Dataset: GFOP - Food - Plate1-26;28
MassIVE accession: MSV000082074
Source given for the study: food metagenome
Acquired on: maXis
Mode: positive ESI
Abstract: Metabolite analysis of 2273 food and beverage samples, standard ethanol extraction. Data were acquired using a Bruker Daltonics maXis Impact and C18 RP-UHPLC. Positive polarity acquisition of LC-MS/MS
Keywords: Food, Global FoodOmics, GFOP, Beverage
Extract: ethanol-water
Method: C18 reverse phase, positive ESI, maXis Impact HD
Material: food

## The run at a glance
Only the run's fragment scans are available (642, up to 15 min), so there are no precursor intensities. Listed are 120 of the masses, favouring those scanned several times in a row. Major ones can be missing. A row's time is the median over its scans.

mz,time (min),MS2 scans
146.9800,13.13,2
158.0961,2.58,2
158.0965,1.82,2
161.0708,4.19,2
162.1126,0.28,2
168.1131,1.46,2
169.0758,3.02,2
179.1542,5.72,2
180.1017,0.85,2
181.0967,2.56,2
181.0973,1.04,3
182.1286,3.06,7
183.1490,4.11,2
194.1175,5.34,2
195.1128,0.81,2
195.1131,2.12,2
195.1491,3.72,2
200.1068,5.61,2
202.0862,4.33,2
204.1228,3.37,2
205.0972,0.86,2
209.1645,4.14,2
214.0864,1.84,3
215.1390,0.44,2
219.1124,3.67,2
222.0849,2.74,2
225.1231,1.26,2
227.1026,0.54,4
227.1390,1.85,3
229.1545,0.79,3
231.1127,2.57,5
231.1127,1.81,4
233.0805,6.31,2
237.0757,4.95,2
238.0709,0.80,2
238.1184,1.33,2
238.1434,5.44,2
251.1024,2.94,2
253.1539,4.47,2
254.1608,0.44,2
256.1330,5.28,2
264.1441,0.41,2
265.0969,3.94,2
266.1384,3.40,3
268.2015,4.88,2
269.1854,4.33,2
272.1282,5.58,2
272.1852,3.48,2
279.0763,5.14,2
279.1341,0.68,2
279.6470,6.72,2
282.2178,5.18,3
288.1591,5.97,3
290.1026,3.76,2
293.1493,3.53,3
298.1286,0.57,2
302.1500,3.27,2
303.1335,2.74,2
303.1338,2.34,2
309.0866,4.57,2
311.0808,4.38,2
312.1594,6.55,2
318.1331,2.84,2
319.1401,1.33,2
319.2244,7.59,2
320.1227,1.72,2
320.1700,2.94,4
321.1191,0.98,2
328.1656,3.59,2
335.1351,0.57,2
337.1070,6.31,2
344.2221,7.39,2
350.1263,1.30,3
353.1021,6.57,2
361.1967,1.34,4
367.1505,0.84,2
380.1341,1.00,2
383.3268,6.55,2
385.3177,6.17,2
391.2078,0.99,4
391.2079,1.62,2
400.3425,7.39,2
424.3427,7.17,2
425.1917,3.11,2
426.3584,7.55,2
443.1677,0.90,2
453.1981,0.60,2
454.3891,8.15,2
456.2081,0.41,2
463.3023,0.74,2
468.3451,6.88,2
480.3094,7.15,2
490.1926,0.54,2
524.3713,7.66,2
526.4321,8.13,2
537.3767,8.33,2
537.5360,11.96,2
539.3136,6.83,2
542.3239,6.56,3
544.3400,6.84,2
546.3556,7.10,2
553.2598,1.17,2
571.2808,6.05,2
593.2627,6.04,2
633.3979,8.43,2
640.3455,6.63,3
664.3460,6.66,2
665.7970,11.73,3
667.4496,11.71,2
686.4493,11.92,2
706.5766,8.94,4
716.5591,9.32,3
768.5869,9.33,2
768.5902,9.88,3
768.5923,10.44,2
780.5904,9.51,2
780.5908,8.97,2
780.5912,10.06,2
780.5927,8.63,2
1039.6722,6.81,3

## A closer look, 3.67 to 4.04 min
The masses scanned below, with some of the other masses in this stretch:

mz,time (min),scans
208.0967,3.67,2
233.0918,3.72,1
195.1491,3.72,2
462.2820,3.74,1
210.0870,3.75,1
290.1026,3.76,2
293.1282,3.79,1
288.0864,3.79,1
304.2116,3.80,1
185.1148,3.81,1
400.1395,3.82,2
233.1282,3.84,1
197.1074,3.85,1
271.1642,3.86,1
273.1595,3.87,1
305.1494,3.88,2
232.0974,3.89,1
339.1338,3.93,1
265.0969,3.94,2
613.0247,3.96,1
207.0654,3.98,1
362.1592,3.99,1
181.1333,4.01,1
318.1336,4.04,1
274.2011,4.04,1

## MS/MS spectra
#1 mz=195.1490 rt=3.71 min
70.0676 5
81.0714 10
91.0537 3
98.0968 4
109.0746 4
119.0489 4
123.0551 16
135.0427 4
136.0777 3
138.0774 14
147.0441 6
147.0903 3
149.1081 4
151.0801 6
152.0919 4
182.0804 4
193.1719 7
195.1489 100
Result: Ion formula probably C11H19N2O+.

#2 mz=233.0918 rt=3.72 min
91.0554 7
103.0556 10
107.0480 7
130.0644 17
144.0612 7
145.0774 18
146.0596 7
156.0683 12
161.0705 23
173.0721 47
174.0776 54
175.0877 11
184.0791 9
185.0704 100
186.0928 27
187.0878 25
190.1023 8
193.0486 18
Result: Ion formula probably C12H13N2O3+. This spectrum alone may not be enough to confirm it.

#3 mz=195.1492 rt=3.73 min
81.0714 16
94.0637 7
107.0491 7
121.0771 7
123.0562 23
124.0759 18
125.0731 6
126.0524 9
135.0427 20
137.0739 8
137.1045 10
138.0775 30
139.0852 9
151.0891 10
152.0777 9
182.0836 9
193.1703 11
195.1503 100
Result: Ion formula probably C11H19N2O+.

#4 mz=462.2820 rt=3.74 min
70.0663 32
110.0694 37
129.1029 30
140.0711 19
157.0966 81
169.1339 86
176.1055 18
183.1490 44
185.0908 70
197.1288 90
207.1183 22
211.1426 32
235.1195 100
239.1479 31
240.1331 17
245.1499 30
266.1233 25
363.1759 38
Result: Fragments with one fitting formula: 169.1339 C9H17N2O+, 140.0711 C7H10NO2+, 129.1029 C6H13N2O+. No formula scored well. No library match.

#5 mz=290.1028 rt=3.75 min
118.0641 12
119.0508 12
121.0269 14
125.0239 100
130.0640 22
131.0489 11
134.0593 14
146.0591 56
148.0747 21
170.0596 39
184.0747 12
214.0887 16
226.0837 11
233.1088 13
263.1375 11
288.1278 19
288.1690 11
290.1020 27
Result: Ion formula probably C15H16NO5+.

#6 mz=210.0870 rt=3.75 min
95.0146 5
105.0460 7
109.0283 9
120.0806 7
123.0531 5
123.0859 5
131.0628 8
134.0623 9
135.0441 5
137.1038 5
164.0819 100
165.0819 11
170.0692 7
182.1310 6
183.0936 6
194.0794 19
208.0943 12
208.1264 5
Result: C9H12N3O3+; most likely C9H11N3O3 as [M+H]+. No structure assigned.
Fragment ions: 164.0819 C8H10N3O+ (loss of CH2O2); 135.0441 C8H7O2+ (loss of CH5N3O); 120.0806 C8H10N+ (loss of CH2N2O3); 109.0283 C6H5O2+

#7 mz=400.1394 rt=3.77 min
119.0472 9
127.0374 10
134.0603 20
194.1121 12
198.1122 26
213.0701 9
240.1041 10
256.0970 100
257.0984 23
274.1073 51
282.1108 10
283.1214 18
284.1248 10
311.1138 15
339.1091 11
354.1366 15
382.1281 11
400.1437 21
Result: Ion formula probably C21H22NO7+.
Fragment ions: 400.1437 C21H22NO7+ precursor; 382.1281 C21H20NO6+ (loss of H2O); 339.1091 C19H17NO5+•; 311.1138 C15H19O7+ (loss of C6H3N); 283.1214 C17H17NO3+•; 282.1108 C14H18O6+•; 274.1073 C15H16NO4+; 256.0970 C15H14NO3+; 213.0701 C17H9+; 198.1122 C10H16NO3+; 134.0603 C8H8NO+

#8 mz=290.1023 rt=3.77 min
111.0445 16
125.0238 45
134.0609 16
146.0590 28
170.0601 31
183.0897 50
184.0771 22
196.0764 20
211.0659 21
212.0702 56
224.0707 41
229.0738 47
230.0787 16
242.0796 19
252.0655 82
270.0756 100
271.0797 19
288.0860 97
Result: C15H16NO5+; most likely C15H15NO5 as [M+H]+. No structure assigned.

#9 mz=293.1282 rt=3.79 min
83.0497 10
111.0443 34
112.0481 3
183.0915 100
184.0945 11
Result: Ion formula probably C18H17N2O2+.
Fragment ions: 183.0915 C12H11N2+; 111.0443 C6H7O2+; 83.0497 C5H7O+

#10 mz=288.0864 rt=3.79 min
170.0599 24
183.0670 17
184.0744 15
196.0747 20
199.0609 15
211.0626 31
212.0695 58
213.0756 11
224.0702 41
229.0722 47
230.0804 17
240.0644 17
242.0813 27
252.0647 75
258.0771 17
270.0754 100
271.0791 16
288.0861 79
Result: C15H14NO5+; most likely C15H13NO5 as [M+H]+. No structure assigned.
Fragment ions: 288.0861 C15H14NO5+ precursor; 270.0754 C15H12NO4+ (loss of H2O); 258.0771 C14H12NO4+ (loss of CH2O); 252.0647 C15H10NO3+ (loss of 2 H2O); 242.0813 C14H12NO3+ (loss of CH2O2); 230.0804 C13H12NO3+ (loss of C2H2O2); 224.0702 C14H10NO2+ (loss of CH2O2 + H2O); 211.0626 C13H9NO2+•; 199.0609 C9H11O5+ (loss of C6H3N); 183.0670 C12H9NO+•; 170.0599 C11H8NO+

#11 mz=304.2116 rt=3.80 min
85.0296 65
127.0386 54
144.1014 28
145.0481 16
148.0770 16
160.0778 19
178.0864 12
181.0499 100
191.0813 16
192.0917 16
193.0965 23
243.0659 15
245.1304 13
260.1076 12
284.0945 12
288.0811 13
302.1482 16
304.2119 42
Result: CAR 8:0;O, C15H29NO5, [M+H]+; acylcarnitine by its class-specific fragments.
Fragment ions: 304.2119 C15H30NO5+ precursor; 144.1014 C7H14NO2+; 127.0386 C6H7O3+

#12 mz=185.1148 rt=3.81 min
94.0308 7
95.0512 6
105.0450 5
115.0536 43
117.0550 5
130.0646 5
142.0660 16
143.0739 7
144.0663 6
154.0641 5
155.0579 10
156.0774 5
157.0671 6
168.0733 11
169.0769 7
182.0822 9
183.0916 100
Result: No formula scored well. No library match.

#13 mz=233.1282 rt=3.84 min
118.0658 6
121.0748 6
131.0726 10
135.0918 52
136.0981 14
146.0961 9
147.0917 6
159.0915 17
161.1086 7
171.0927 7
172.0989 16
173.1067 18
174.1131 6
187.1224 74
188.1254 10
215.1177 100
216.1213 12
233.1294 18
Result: C13H17N2O2+; most likely C13H16N2O2 as [M+H]+. No structure assigned.
Fragment ions: 233.1294 C13H17N2O2+ precursor; 215.1177 C13H15N2O+ (loss of H2O); 187.1224 C12H15N2+ (loss of CH2O2); 173.1067 C11H13N2+ (loss of C2H4O2); 172.0989 C11H12N2+•; 171.0927 C11H11N2+ (loss of C2H6O2); 159.0915 C10H11N2+ (loss of C3H6O2); 147.0917 C9H11N2+ (loss of C4H6O2); 146.0961 C10H12N+ (loss of C3H5NO2); 135.0918 C8H11N2+ (loss of C5H6O2); 131.0726 C9H9N+•; 118.0658 C8H8N+
Structure candidates for C13H16N2O2 [M+H]+, most likely first: Cc1nc(C)c(Cc2ccc(CO)o2)nc1C (in silico) (12%); 1-(furan-2-yl)-2-(3,5,6-trimethylpyrazin-2-yl)ethanol, Cc1nc(C)c(CC(O)c2ccco2)nc1C (4%); none of these (84%)

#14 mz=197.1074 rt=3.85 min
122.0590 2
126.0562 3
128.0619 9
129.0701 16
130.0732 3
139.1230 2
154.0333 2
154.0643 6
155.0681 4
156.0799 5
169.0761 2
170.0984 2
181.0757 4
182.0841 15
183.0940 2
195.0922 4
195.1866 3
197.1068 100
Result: Ion formula probably C13H13N2+. This spectrum alone may not be enough to confirm it.
Fragment ions: 197.1068 C13H13N2+ precursor; 182.0841 C12H10N2+•; 181.0757 C12H9N2+ (loss of CH4); 169.0761 C11H9N2+ (loss of C2H4); 156.0799 C11H10N+ (loss of C2H3N); 154.0643 C11H8N+ (loss of C2H5N); 129.0701 C10H9+ (loss of C3H4N2); 128.0619 C10H8+•

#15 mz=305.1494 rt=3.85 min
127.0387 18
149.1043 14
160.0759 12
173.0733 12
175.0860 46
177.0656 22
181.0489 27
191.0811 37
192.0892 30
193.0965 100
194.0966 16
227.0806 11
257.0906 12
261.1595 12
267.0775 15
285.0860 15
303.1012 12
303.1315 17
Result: C16H21N2O4+; most likely C16H20N2O4 as [M+H]+. No structure assigned.
Fragment ions: 261.1595 C15H21N2O2+ (loss of CO2); 227.0806 C13H11N2O2+; 194.0966 C14H12N+; 193.0965 C10H13N2O2+; 192.0892 C10H12N2O2+•; 191.0811 C10H11N2O2+; 181.0489 C9H9O4+; 177.0656 C9H9N2O2+; 175.0860 C10H11N2O+; 160.0759 C10H10NO+; 127.0387 C6H7O3+

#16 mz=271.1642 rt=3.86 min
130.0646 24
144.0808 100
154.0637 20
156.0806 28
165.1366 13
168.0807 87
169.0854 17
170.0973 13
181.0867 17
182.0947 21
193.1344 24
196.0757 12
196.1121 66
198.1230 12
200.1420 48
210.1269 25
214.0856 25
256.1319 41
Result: No formula scored well. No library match.

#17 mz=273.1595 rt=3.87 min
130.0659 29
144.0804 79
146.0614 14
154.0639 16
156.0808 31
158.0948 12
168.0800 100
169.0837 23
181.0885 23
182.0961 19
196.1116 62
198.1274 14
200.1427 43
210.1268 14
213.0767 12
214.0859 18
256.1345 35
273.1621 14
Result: C16H21N2O2+; most likely C16H20N2O2 as [M+H]+. No structure assigned.
Fragment ions: 273.1621 C16H21N2O2+ precursor; 214.0859 C13H12NO2+ (loss of C3H9N); 200.1427 C14H18N+ (loss of C2H3NO2); 198.1274 C14H16N+ (loss of C2H5NO2); 196.1116 C14H14N+ (loss of C2H7NO2); 182.0961 C13H12N+ (loss of C3H9NO2); 181.0885 C13H11N+•; 168.0800 C12H10N+; 156.0808 C11H10N+; 144.0804 C10H10N+; 130.0659 C9H8N+
Structure candidates for C16H20N2O2 [M+H]+, most likely first: CC(C)CC1NC(C(=O)O)Cc2c1[nH]c1ccccc21 (25%); CCCCC1NC(C(=O)O)Cc2c1[nH]c1ccccc21 (6%); CC(C)=CCc1[nH]c2ccccc2c1CC(N)C(=O)O (4%); none of these (65%)

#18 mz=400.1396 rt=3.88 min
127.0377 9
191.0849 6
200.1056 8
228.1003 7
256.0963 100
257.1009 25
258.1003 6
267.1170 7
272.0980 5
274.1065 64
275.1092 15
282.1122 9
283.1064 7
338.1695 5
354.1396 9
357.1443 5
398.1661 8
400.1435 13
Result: Ion formula probably C21H22NO7+. This scan alone may not settle the call.
Fragment ions: 400.1435 C21H22NO7+ precursor; 282.1122 C17H16NO3+; 274.1065 C15H16NO4+; 256.0963 C15H14NO3+; 191.0849 C15H11+

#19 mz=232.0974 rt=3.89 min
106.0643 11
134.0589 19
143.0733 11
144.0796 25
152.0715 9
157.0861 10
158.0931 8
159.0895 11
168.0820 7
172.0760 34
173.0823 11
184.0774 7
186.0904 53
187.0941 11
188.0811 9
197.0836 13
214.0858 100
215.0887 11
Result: The ion is C13H14NO3+.
Fragment ions: 214.0858 C13H12NO2+ (loss of H2O); 197.0836 C13H11NO+•; 172.0760 C11H10NO+ (loss of C2H4O2); 152.0715 C8H10NO2+ (loss of C5H4O); 143.0733 C10H9N+•; 106.0643 C7H8N+

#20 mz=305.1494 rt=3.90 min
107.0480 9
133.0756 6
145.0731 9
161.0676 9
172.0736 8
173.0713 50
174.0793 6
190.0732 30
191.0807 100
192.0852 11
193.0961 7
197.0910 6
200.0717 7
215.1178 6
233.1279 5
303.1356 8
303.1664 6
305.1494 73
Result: C16H21N2O4+; most likely C16H20N2O4 as [M+H]+. No structure assigned.
Fragment ions: 305.1494 C16H21N2O4+ precursor; 233.1279 C13H17N2O2+ (loss of C3H4O2); 215.1178 C13H15N2O+ (loss of C3H6O3); 191.0807 C10H11N2O2+; 190.0732 C10H10N2O2+•; 173.0713 C10H9N2O+; 133.0756 C8H9N2+

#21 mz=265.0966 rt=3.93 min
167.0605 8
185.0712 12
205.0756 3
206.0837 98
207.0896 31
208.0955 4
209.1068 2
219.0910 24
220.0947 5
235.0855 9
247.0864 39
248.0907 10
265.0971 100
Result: [M+H]+ of C16H12N2O2, probably Perlolyrine, OCc1ccc(-c2nccc3c2[nH]c2ccccc23)o1.
Fragment ions: 265.0971 C16H13N2O2+ precursor; 247.0864 C16H11N2O+ (loss of H2O); 219.0910 C15H11N2+ (loss of CH2O2); 206.0837 C14H10N2+•; 185.0712 C11H9N2O+ (loss of C5H4O); 167.0605 C11H7N2+ (loss of C5H6O2)
Structure candidates for C16H12N2O2 [M+H]+, most likely first: Perlolyrine, OCc1ccc(-c2nccc3c2[nH]c2ccccc23)o1 (74%); none of these (26%)

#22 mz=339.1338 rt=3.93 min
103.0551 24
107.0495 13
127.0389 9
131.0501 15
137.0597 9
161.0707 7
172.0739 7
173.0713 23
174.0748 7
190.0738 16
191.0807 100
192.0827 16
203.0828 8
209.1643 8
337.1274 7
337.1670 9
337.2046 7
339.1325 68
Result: C19H19N2O4+; most likely C19H18N2O4 as [M+H]+. No structure assigned.
Fragment ions: 339.1325 C19H19N2O4+ precursor; 191.0807 C10H11N2O2+; 190.0738 C10H10N2O2+•; 173.0713 C10H9N2O+; 161.0707 C9H9N2O+; 137.0597 C8H9O2+; 131.0501 C9H7O+; 127.0389 C6H7O3+; 107.0495 C7H7O+; 103.0551 C8H7+

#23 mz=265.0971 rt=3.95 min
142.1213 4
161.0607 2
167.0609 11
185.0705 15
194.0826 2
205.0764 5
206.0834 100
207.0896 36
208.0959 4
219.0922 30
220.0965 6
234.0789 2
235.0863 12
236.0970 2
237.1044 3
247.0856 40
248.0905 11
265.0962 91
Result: [M+H]+ of C16H12N2O2, probably Perlolyrine, OCc1ccc(-c2nccc3c2[nH]c2ccccc23)o1.
Fragment ions: 265.0962 C16H13N2O2+ precursor; 235.0863 C15H11N2O+ (loss of CH2O); 219.0922 C15H11N2+ (loss of CH2O2); 206.0834 C14H10N2+•; 205.0764 C14H9N2+ (loss of C2H4O2); 185.0705 C11H9N2O+ (loss of C5H4O); 167.0609 C11H7N2+ (loss of C5H6O2)
Structure candidates for C16H12N2O2 [M+H]+, most likely first: Perlolyrine, OCc1ccc(-c2nccc3c2[nH]c2ccccc23)o1 (73%); none of these (27%)

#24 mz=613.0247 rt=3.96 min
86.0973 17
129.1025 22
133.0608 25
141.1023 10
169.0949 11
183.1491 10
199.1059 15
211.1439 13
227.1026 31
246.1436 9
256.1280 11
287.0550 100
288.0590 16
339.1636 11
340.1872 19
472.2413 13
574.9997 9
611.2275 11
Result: Fragments with one fitting formula: 141.1023 C7H13N2O+, 129.1025 C6H13N2O+. No formula scored well. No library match.

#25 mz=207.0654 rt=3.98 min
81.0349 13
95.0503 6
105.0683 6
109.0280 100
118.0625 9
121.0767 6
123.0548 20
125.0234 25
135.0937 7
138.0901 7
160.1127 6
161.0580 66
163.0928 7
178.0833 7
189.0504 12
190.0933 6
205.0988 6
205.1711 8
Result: The ion is C11H11O4+.
Fragment ions: 125.0234 C6H5O3+ (loss of C5H6O); 109.0280 C6H5O2+ (loss of C5H6O2)

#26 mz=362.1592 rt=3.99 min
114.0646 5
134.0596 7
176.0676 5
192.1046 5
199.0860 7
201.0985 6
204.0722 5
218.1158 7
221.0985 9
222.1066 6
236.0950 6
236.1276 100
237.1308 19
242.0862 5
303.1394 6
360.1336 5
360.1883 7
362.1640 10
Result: Ion formula probably C19H24NO6+.
Fragment ions: 362.1640 C19H24NO6+ precursor; 236.1276 C13H18NO3+; 134.0596 C8H8NO+

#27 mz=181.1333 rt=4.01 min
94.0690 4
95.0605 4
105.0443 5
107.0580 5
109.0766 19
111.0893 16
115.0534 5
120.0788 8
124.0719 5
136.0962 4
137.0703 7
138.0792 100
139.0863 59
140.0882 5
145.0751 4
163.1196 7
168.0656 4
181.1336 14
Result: Ion formula probably C10H17N2O+. This spectrum alone may not be enough to confirm it.
Fragment ions: 181.1336 C10H17N2O+ precursor; 139.0863 C7H11N2O+ (loss of C3H6); 138.0792 C7H10N2O+•; 137.0703 C7H9N2O+ (loss of C3H8); 109.0766 C6H9N2+ (loss of C4H8O); 95.0605 C5H7N2+ (loss of C5H10O)
Structure candidates for C10H16N2O [M+H]+, most likely first: 5,6-dimethyl-3-(2-methylpropyl)-1H-pyrazin-2-one, Cc1nc(CC(C)C)c(=O)[nH]c1C (7%); 1,6-dimethyl-3-(2-methylpropyl)pyrazin-2-one, Cc1cnc(CC(C)C)c(=O)n1C (3%); none of these (90%)

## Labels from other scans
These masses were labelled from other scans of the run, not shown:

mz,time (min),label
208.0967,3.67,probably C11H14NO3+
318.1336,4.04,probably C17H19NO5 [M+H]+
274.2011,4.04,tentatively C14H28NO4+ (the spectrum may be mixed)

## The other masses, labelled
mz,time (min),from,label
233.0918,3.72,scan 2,tentatively C12H13N2O3+
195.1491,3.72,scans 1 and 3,tentatively C11H19N2O+
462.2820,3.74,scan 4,unknown
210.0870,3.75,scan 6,probably C9H11N3O3 [M+H]+
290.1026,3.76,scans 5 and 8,probably C15H15NO5 [M+H]+
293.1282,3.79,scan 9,tentatively C18H17N2O2+
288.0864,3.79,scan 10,probably C15H13NO5 [M+H]+
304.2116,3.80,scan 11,"CAR 8:0;O, C15H29NO5 [M+H]+"
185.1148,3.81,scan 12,unknown
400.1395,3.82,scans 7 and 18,tentatively C21H22NO7+
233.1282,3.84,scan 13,probably C13H16N2O2 [M+H]+
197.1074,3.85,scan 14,tentatively C13H13N2+
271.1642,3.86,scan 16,unknown
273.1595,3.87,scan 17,probably C16H20N2O2 [M+H]+
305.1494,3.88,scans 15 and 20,probably C16H20N2O4 [M+H]+
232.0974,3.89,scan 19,C13H14NO3+
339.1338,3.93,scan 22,probably C19H18N2O4 [M+H]+
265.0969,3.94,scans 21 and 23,"likely Perlolyrine, C16H12N2O2 [M+H]+"
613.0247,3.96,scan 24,unknown
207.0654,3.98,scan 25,C11H11O4+
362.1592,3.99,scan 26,tentatively C19H24NO6+
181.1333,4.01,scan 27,tentatively C10H17N2O+